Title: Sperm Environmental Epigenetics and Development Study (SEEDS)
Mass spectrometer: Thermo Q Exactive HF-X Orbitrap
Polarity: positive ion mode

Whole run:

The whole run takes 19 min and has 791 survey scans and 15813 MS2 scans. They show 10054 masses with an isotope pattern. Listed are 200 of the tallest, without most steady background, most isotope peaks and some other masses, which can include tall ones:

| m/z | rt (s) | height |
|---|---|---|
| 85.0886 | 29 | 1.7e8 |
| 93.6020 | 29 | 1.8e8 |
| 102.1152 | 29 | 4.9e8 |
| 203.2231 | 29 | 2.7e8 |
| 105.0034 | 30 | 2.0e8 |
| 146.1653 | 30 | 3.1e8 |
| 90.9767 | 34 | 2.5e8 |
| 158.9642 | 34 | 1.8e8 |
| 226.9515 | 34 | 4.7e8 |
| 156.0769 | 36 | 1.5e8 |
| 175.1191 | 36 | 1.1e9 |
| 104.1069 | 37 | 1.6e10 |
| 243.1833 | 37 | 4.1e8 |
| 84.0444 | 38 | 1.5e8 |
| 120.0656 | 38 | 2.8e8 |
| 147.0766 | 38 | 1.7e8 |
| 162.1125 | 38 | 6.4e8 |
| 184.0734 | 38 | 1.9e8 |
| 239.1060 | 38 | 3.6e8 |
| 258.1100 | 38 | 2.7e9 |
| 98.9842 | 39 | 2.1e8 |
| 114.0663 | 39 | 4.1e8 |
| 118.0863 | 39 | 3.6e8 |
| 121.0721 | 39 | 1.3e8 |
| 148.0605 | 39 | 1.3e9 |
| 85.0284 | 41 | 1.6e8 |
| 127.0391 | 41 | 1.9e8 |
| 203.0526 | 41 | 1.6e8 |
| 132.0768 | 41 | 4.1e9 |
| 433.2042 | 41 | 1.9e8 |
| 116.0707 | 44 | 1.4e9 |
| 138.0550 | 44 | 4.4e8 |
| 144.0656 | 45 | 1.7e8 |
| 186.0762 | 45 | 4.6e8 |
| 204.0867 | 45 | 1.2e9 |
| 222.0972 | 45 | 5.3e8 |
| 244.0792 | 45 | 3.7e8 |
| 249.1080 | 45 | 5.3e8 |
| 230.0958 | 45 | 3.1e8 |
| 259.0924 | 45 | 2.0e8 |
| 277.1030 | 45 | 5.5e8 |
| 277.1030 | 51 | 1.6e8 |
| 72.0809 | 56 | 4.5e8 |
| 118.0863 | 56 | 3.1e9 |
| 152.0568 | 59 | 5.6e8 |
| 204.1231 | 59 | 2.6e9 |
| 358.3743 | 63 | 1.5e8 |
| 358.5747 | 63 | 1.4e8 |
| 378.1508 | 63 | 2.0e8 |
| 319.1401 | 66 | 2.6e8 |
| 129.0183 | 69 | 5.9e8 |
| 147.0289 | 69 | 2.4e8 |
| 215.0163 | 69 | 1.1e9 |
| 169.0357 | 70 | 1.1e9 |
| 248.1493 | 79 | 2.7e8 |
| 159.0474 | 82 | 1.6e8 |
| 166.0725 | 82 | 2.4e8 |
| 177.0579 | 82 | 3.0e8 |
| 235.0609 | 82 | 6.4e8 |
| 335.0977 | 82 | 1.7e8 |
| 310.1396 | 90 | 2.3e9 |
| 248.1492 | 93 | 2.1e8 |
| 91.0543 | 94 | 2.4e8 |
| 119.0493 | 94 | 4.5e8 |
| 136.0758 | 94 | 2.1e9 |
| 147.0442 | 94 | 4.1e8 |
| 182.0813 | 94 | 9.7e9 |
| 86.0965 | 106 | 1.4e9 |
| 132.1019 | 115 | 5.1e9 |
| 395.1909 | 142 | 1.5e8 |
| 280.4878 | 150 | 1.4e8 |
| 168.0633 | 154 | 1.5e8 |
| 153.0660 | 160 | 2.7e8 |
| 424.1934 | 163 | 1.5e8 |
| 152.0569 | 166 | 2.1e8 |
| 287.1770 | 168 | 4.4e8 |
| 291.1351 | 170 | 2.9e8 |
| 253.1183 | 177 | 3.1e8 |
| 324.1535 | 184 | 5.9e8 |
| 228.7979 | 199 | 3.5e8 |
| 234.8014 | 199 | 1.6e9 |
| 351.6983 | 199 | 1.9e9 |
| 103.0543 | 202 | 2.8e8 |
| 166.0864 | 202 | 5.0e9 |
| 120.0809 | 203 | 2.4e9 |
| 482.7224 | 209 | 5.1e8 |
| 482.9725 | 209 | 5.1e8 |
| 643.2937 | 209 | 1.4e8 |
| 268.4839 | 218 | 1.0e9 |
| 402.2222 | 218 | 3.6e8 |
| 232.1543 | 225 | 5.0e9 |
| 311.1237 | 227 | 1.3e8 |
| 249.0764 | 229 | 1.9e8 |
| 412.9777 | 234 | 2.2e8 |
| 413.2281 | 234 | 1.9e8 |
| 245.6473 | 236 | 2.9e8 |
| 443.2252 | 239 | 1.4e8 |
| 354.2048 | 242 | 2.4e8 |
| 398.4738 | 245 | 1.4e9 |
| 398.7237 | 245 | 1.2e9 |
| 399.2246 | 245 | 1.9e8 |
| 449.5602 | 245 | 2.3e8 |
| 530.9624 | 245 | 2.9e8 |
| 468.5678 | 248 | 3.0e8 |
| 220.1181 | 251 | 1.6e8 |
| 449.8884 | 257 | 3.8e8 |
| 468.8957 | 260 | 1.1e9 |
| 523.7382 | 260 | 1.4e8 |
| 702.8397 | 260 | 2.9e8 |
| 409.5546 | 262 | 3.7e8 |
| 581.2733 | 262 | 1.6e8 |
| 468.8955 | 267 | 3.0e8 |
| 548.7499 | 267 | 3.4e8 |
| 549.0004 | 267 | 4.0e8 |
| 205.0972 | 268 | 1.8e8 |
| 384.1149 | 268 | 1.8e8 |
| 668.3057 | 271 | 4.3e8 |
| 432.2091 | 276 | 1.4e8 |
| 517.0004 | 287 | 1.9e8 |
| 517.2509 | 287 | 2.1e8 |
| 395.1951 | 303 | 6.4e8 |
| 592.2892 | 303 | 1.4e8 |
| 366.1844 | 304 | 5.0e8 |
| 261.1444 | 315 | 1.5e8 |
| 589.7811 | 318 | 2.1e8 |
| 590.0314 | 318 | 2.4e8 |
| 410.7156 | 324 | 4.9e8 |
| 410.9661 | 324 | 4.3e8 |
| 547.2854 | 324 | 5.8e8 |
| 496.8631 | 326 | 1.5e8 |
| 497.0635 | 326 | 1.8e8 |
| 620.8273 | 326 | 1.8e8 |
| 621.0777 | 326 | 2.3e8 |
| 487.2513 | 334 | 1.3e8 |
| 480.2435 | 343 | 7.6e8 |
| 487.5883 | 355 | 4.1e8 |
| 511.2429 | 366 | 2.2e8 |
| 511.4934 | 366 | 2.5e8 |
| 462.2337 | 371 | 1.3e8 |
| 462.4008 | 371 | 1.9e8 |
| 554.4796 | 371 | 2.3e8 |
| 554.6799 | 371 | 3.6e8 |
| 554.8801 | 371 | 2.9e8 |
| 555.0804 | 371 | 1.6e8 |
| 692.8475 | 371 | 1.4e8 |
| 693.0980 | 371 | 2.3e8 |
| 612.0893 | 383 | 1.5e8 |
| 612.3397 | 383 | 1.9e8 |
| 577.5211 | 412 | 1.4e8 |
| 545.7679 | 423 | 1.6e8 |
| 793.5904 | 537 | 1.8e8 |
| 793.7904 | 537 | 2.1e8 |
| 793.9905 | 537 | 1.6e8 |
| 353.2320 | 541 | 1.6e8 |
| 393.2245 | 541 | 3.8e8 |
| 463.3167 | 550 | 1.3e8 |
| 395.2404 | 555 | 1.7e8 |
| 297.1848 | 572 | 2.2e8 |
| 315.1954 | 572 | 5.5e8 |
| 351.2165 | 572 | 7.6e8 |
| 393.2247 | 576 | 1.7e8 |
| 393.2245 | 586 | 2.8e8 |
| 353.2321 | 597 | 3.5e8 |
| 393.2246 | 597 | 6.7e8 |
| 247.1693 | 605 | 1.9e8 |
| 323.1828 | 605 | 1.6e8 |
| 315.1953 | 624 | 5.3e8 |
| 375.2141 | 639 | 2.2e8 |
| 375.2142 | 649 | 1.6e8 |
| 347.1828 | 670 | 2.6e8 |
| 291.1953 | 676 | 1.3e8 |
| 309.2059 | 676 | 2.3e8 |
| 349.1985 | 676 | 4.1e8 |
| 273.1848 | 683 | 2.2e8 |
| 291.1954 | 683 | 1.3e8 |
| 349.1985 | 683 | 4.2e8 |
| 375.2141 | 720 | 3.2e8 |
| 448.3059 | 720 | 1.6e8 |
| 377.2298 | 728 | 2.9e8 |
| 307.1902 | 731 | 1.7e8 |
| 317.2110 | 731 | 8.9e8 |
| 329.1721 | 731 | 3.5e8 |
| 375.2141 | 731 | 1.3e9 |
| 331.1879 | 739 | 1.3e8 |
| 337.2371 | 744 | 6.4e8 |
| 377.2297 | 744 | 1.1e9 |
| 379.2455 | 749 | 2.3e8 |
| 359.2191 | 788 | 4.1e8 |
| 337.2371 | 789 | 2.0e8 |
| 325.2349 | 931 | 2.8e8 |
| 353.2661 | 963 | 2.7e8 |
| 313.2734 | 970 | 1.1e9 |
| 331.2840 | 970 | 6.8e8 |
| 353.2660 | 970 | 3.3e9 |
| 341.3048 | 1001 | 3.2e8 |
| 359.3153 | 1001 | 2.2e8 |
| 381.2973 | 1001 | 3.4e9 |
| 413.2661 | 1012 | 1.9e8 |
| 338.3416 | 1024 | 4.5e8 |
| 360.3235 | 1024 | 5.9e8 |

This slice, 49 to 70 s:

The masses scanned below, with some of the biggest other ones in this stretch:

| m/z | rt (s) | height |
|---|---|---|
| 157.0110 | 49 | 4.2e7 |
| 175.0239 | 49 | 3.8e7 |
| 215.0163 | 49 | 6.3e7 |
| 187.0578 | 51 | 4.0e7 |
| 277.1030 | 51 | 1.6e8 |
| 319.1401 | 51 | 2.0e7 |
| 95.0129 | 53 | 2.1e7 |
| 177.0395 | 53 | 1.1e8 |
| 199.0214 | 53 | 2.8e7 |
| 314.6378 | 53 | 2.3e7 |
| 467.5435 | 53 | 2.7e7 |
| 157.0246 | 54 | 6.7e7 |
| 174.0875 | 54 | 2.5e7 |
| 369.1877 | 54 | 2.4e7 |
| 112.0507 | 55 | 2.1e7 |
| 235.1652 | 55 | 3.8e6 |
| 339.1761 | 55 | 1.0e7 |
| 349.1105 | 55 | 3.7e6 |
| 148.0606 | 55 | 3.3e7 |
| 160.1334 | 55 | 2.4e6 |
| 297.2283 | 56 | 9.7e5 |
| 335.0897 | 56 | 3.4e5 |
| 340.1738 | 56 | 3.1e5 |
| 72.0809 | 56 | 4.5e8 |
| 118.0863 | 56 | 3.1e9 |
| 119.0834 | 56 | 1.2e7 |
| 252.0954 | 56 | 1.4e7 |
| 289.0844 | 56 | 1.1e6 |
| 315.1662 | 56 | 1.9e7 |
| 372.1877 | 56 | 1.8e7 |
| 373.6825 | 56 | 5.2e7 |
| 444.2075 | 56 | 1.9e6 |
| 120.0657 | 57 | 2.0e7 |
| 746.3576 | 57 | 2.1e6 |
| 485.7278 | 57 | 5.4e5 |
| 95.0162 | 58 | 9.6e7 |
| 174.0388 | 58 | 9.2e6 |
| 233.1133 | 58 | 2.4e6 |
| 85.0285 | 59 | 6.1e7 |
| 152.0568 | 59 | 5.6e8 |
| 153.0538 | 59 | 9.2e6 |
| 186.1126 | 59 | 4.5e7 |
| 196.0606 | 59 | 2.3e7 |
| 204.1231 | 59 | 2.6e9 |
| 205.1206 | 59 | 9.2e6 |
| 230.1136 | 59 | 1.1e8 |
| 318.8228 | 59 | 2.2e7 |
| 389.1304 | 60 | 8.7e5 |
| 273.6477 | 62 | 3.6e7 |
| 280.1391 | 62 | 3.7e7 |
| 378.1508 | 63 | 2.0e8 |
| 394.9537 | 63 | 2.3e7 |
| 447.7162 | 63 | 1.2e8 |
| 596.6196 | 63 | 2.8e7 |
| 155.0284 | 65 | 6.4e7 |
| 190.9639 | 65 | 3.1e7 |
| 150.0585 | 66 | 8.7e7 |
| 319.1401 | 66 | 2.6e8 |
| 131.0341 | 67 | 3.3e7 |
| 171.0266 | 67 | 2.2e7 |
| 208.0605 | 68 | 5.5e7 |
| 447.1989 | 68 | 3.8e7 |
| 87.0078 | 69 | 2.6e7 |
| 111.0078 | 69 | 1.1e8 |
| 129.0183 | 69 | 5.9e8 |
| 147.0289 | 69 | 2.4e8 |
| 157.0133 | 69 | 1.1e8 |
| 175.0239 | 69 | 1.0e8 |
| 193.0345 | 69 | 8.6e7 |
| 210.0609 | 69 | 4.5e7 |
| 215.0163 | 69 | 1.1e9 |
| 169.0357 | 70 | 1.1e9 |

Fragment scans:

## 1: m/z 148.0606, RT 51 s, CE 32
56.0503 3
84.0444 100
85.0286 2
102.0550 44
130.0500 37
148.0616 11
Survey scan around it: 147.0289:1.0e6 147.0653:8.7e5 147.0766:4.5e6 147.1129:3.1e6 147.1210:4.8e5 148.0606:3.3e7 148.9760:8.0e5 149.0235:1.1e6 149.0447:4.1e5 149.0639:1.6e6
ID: Assigned ions: 130.0500 C5H8NO3+, 102.0550 C4H8NO2+, 84.0444 C4H6NO+, 56.0503 C3H6N+. [M+H]+, C5H9NO4, NC(CCC(=O)O)C(=O)O, glutamic acid [level 2]

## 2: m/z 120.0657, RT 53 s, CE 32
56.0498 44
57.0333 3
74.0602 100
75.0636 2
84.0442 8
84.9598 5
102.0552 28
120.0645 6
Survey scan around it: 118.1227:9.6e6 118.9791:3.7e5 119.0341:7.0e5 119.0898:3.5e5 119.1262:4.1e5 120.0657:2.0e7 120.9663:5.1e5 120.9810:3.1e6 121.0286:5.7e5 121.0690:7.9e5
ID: Composition C4H10NO3+; not identified further. Class: Carboxylic acids and derivatives.

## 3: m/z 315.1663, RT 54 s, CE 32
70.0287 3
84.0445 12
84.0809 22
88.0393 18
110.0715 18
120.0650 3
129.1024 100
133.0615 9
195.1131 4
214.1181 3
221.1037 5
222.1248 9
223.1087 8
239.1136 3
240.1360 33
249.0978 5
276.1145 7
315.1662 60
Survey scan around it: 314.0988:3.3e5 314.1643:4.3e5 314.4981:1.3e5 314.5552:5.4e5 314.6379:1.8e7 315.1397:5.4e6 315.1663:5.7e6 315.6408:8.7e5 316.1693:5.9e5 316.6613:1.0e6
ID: Composition C13H23N4O5+; not identified further.
Ranked candidates: Glu-Lys-Gly, NCCCCC(NC(=O)C(N)CCC(=O)O)C(=O)NCC(=O)O as [M+H-H2O]+ (0.18) | NCCCCC(NC(=O)C1CCC(=O)N1)C(=O)NCC(=O)O as [M+H]+ (in silico) (0.04) | none of these (0.78)

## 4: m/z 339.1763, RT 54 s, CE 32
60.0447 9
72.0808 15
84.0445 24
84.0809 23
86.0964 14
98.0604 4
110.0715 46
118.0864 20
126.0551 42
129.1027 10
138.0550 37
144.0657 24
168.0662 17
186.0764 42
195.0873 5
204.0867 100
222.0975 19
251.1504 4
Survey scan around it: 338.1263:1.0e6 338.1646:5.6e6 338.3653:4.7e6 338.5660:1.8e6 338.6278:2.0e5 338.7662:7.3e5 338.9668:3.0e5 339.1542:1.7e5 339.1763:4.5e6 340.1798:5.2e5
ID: Low-mass fragments fit 144.0657 C6H10NO3+, 138.0550 C7H8NO2+, 126.0551 C6H8NO2+, 110.0715 C5H8N3+, 84.0445 C4H6NO+. Often a marker: 110.0715 (histidine immonium), 84.0445 (glutamate or glutamine fragment); isomers are possible. Formula: undetermined. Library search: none.

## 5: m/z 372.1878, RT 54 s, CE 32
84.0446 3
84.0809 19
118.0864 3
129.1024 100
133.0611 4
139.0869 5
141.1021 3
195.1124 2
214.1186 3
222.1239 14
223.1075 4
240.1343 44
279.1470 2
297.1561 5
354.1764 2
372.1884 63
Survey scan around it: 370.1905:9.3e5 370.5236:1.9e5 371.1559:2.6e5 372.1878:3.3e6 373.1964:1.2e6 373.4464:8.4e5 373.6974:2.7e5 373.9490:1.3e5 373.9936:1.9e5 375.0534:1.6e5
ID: Peaks explained: 297.1561 C13H21N4O4+, 240.1343 C11H18N3O3+, 222.1239 C11H16N3O2+, 139.0869 C7H11N2O+, 129.1024 C6H13N2O+, 84.0809 C5H10N+. Likely formula C15H25N5O6 ([M+H]+, ion C15H26N5O6+). Class: Polypeptides.
Ranked candidates for C15H25N5O6 [M+H]+: NCCCCC(NC(=O)C1CCC(=O)N1)C(=O)NCC(=O)NCC(=O)O (in silico) (0.20) | none of these (0.80)

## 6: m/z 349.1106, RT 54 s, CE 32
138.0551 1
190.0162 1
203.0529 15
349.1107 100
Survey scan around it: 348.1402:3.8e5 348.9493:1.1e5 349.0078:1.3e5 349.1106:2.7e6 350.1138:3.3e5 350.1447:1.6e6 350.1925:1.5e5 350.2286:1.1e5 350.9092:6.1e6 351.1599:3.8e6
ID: Composition C12H22NaO10+; not identified further.
Ranked candidates for C12H22O10 [M+Na]+: Neohesperidose, CC1OC(OC2C(O)OC(CO)C(O)C2O)C(O)C(O)C1O (0.34) | Robinose, CC1OC(OCC2OC(O)C(O)C(O)C2O)C(O)C(O)C1O (0.09) | beta-Glcp-(1->3)-Fucp, CC1OC(O)C(O)C(OC2OC(CO)C(O)C(O)C2O)C1O (0.05) | none of these (0.52)

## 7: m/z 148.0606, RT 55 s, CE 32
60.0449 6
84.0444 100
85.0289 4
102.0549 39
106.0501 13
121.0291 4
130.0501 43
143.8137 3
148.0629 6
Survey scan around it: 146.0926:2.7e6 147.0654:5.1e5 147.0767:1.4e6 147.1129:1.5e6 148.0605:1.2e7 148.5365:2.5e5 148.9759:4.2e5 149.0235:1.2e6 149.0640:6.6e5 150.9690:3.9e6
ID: Best structure, with high confidence: glutamic acid, NC(CCC(=O)O)C(=O)O (C5H9NO4, [M+H]+). Class: Carboxylic acids and derivatives.
Ranked candidates for C5H9NO4 [M+H]+: glutamic acid, NC(CCC(=O)O)C(=O)O (0.92) | none of these (0.08)

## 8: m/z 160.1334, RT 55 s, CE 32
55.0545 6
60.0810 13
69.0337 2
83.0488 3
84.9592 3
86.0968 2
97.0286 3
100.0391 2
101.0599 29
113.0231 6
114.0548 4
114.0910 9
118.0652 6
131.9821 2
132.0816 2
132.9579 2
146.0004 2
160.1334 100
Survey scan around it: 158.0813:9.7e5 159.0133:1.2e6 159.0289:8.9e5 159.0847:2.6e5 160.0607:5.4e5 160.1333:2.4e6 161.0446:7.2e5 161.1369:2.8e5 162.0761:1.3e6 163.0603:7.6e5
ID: Assigned product ions: 101.0599 C5H9O2+, 60.0810 C3H10N+. Composition C8H18NO2+; not identified further.

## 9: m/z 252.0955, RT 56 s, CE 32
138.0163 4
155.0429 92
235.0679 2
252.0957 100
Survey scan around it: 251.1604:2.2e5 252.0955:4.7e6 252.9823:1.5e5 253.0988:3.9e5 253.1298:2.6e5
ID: [M+Na]+ of C9H15N3O4; probably prolylasparagine, NC(=O)CC(NC(=O)C1CCCN1)C(=O)O or a near isomer.

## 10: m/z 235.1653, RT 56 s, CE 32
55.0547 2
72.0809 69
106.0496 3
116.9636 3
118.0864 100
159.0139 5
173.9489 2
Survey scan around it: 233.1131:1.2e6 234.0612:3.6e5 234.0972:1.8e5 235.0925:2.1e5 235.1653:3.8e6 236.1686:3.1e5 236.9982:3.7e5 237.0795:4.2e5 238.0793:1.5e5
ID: Assigned product ions: 118.0864 C5H12NO2+, 72.0809 C4H10N+. Composition C10H23N2O4+; not identified further.

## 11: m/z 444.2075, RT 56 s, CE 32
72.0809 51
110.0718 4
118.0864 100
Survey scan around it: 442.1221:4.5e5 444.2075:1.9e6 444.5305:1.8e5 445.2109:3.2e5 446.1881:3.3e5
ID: Level 4: C17H34NO12+.

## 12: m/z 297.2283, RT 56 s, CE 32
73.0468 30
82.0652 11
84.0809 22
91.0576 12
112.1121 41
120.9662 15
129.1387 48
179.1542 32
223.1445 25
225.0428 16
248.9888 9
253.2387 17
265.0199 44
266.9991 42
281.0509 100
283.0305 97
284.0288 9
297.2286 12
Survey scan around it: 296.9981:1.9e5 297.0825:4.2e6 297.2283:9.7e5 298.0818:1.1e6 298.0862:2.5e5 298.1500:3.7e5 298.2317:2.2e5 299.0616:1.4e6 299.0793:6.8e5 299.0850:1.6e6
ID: Reads as metal adduct ion. The spectrum may be mixed.

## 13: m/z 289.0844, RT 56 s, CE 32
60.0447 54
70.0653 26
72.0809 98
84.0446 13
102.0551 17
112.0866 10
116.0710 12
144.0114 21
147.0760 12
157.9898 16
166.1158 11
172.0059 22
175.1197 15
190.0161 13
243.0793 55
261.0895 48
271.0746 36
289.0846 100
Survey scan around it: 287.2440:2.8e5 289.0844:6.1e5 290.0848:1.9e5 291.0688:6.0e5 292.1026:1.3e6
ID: Probably not a sample metabolite as such: iron adduct ion, FeC10H21N2O4+.

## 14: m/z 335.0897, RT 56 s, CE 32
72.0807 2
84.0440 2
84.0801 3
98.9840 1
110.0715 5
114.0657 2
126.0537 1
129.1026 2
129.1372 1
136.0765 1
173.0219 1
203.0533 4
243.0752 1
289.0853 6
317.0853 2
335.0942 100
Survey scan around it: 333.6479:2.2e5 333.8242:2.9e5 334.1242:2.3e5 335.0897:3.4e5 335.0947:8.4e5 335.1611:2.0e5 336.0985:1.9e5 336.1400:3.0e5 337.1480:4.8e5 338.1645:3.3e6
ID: Mass differences fit CH2O2 to 289.0853. Low-mass fragments fit 129.1026 C6H13N2O+, 110.0715 C5H8N3+, 84.0440 C4H6NO+, 72.0807 C4H10N+. Often a marker: 110.0715 (histidine immonium), 84.0440 (glutamate or glutamine fragment); isomers are possible. Formula: undetermined. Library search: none. The spectrum may be mixed.

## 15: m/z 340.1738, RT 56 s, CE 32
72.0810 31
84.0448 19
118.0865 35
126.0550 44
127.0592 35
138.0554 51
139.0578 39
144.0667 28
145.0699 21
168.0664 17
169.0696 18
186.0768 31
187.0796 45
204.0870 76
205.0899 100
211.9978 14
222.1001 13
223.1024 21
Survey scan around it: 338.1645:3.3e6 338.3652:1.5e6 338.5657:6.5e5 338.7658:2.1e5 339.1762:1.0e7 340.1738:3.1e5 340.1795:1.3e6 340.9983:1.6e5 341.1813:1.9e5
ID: Low-mass fragments fit 138.0554 C7H8NO2+, 126.0550 C6H8NO2+, 118.0865 C5H12NO2+, 84.0448 C4H6NO+, 72.0810 C4H10N+. Often a marker: 84.0448 (glutamate or glutamine fragment); isomers are possible. Formula: undetermined. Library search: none. The spectrum may be mixed.

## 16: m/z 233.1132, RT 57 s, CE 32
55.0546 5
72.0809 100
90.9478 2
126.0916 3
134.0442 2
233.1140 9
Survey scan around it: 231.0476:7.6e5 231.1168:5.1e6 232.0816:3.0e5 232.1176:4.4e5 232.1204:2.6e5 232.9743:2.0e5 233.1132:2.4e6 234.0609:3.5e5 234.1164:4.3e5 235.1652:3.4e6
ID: Likely formula C9H16N2O5 ([M+H]+, ion C9H17N2O5+). Class: Carboxylic acids and derivatives.
Ranked candidates for C9H16N2O5 [M+H]+: H-val-asp-oh, CC(C)C(N)C(=O)NC(CC(=O)O)C(=O)O (0.56) | none of these (0.44)

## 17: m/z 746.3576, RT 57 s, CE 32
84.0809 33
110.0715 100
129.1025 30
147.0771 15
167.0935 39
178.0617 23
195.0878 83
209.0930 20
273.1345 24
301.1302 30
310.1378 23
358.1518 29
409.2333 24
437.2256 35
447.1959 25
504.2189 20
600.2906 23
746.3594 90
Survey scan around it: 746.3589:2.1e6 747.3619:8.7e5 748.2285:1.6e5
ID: Low-mass fragments fit 147.0771 C5H11N2O3+, 129.1025 C6H13N2O+, 110.0715 C5H8N3+, 84.0809 C5H10N+. Often a marker: 110.0715 (histidine immonium), 84.0809 (lysine or pipecolate immonium); isomers are possible. Formula: undetermined. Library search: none.

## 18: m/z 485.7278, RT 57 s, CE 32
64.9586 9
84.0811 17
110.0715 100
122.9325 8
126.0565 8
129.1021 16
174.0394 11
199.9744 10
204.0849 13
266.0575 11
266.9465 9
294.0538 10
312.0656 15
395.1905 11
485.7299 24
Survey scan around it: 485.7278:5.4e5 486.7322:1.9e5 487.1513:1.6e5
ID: Low-mass fragments fit 129.1021 C6H13N2O+, 110.0715 C5H8N3+, 84.0811 C5H10N+. Often a marker: 110.0715 (histidine immonium), 84.0811 (lysine or pipecolate immonium); isomers are possible. Formula: undetermined. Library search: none.

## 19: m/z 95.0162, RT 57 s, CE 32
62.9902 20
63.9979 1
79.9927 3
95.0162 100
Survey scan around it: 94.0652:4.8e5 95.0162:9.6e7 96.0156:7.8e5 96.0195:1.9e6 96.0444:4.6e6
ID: Composition C2H7O2S+; not identified further.

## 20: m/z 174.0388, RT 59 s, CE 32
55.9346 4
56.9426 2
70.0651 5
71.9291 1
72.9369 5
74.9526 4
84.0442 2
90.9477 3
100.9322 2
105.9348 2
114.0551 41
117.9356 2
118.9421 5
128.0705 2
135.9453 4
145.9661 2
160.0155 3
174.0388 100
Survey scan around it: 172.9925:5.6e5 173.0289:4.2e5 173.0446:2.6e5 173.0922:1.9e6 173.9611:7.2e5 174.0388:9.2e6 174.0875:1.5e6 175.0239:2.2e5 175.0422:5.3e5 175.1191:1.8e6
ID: Tentative composition C5H5N5NaO+. Another ion of the same compound would help confirm this.

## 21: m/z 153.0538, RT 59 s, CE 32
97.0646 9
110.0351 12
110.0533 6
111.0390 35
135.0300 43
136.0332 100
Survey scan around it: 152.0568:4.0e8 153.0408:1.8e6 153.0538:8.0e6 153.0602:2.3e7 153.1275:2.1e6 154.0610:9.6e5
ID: Low-mass fragments fit 110.0351 C4H4N3O+, 97.0646 C6H9O+. Formula: undetermined. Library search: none. The spectrum may be mixed.

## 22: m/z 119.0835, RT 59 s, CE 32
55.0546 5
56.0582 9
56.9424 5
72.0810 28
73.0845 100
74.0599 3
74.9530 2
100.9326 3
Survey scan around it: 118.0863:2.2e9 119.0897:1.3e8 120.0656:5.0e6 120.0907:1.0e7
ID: Low-mass fragments fit 72.0810 C4H10N+, 55.0546 C4H7+. Formula: undetermined. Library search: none. The spectrum may be mixed.

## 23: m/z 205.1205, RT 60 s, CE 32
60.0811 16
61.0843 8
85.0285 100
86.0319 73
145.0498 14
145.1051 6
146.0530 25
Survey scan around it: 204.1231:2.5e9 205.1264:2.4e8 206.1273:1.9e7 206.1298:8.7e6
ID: Low-mass fragments fit 145.0498 C6H9O4+, 85.0285 C4H5O2+, 60.0811 C3H10N+. Often a marker: 85.0285 (the acylcarnitine marker); isomers are possible. Formula: undetermined. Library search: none. The spectrum may be mixed.

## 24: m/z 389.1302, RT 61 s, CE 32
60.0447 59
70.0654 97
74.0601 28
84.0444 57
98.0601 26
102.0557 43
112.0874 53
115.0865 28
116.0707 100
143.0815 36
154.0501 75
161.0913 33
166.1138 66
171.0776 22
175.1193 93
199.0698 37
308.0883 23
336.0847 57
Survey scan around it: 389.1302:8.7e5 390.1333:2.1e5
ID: Tentative composition C14H21N4O9+. This scan alone may not settle the call.

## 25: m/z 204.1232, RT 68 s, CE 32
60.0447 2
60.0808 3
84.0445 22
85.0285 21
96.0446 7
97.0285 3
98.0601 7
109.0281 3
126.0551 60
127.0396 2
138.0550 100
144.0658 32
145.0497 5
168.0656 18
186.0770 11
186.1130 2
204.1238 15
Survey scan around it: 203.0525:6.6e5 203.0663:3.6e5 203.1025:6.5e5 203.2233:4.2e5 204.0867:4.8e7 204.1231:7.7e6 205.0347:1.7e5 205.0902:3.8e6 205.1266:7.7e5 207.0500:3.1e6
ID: Composition C9H18NO4+; not identified further.
Ranked candidates for C9H19NO5 [M+H-H2O]+: 3,4,5,6-tetrahydroxy-2-(propan-2-ylamino)hexanal, CC(C)NC(C=O)C(O)C(O)C(O)CO (0.06) | 6-(hydroxymethyl)-3-(propan-2-ylamino)oxane-2,4,5-triol, CC(C)NC1C(O)OC(CO)C(O)C1O (0.06) | none of these (0.88)

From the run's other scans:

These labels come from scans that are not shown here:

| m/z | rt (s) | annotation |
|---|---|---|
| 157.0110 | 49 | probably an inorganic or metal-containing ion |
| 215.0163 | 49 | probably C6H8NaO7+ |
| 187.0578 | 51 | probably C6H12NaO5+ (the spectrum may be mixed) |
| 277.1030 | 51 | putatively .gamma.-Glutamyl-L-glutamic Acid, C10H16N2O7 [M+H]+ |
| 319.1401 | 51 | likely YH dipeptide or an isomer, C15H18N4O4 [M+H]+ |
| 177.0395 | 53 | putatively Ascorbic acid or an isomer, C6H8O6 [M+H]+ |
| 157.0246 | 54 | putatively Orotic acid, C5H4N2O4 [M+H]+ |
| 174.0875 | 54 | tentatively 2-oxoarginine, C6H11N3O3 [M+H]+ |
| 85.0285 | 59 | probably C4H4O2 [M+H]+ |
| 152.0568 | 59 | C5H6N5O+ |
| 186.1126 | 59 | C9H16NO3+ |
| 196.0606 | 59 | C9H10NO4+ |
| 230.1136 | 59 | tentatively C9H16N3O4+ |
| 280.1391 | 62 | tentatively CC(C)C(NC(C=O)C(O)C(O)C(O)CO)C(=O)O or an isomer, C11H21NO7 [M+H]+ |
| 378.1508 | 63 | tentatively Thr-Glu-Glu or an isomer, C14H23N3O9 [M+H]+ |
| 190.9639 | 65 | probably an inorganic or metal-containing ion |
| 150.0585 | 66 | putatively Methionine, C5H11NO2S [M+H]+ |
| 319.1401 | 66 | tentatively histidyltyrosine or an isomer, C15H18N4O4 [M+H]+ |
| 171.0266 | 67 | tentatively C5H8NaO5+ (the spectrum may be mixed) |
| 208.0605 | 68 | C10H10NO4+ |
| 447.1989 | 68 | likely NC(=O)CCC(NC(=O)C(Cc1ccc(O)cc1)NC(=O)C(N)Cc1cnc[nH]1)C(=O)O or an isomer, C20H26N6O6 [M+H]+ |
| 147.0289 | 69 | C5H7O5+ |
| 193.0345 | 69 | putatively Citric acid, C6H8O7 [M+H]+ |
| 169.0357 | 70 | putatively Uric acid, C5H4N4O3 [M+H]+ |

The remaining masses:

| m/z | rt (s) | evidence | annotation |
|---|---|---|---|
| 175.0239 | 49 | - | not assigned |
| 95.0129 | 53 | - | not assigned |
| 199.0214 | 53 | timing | probably [M+Na]+ of the molecule that gives 177.0395 (putatively Ascorbic acid or an isomer) |
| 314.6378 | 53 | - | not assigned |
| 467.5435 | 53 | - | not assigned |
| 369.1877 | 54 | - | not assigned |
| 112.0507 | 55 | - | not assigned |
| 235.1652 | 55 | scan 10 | C10H23N2O4+ |
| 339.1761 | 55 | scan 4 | not assigned |
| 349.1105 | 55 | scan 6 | C12H22NaO10+ |
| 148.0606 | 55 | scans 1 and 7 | putatively glutamic acid, C5H9NO4 [M+H]+ |
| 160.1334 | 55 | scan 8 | C8H18NO2+ |
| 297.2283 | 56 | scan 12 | probably a metal adduct ion |
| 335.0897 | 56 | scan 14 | not assigned |
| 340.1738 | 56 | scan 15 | not assigned |
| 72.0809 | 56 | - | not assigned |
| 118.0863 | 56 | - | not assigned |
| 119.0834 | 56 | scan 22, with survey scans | probably an isotope peak of 118.0863 |
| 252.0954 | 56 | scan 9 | likely prolylasparagine or an isomer, C9H15N3O4 [M+Na]+ |
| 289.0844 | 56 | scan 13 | probably an iron adduct ion |
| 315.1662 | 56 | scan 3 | C13H23N4O5+ |
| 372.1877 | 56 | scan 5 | probably C15H25N5O6 [M+H]+ |
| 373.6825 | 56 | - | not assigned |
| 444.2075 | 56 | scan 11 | C17H34NO12+ |
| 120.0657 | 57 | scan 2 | C4H10NO3+ |
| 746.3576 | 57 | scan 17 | not assigned |
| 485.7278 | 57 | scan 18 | not assigned |
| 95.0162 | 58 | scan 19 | C2H7O2S+ |
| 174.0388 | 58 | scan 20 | tentatively C5H5N5NaO+ |
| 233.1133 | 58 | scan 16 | probably C9H16N2O5 [M+H]+ |
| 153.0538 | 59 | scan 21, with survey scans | probably an isotope peak of 152.0568 |
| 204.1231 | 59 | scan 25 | C9H18NO4+ |
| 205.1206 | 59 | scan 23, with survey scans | probably an isotope peak of 204.1231 |
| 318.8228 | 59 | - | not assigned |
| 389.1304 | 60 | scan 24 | tentatively C14H21N4O9+ |
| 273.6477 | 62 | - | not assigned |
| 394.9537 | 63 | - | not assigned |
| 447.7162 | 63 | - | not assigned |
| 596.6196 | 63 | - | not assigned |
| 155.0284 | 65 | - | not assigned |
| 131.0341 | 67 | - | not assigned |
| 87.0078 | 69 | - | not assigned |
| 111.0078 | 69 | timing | probably [M+H-2H2O]+ of the molecule that gives 147.0289 (C5H6O5) |
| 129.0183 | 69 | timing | probably [M+H-H2O]+ of the molecule that gives 147.0289 (C5H6O5) |
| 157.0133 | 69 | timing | probably [M+H-2H2O]+ of the molecule that gives 193.0345 (putatively Citric acid) |
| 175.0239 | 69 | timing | probably [M+H-H2O]+ of the molecule that gives 193.0345 (putatively Citric acid) |
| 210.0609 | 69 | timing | probably [M+NH4]+ of the molecule that gives 193.0345 (putatively Citric acid) |
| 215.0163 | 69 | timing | probably [M+Na]+ of the molecule that gives 193.0345 (putatively Citric acid) |

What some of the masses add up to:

- At 53 s, 2 masses probably come from one molecule, putatively Ascorbic acid or an isomer (C6H8O6): 177.0395 [M+H]+ and 199.0214 [M+Na]+.
- At 69 s, 5 masses probably come from one molecule, putatively Citric acid (C6H8O7): 193.0345 [M+H]+, 215.0163 [M+Na]+, 210.0609 [M+NH4]+, 175.0239 [M+H-H2O]+ and 157.0133 [M+H-2H2O]+.
- At 69 s, 3 masses probably come from one molecule, C5H6O5: 147.0289 [M+H]+, 129.0183 [M+H-H2O]+ and 111.0078 [M+H-2H2O]+.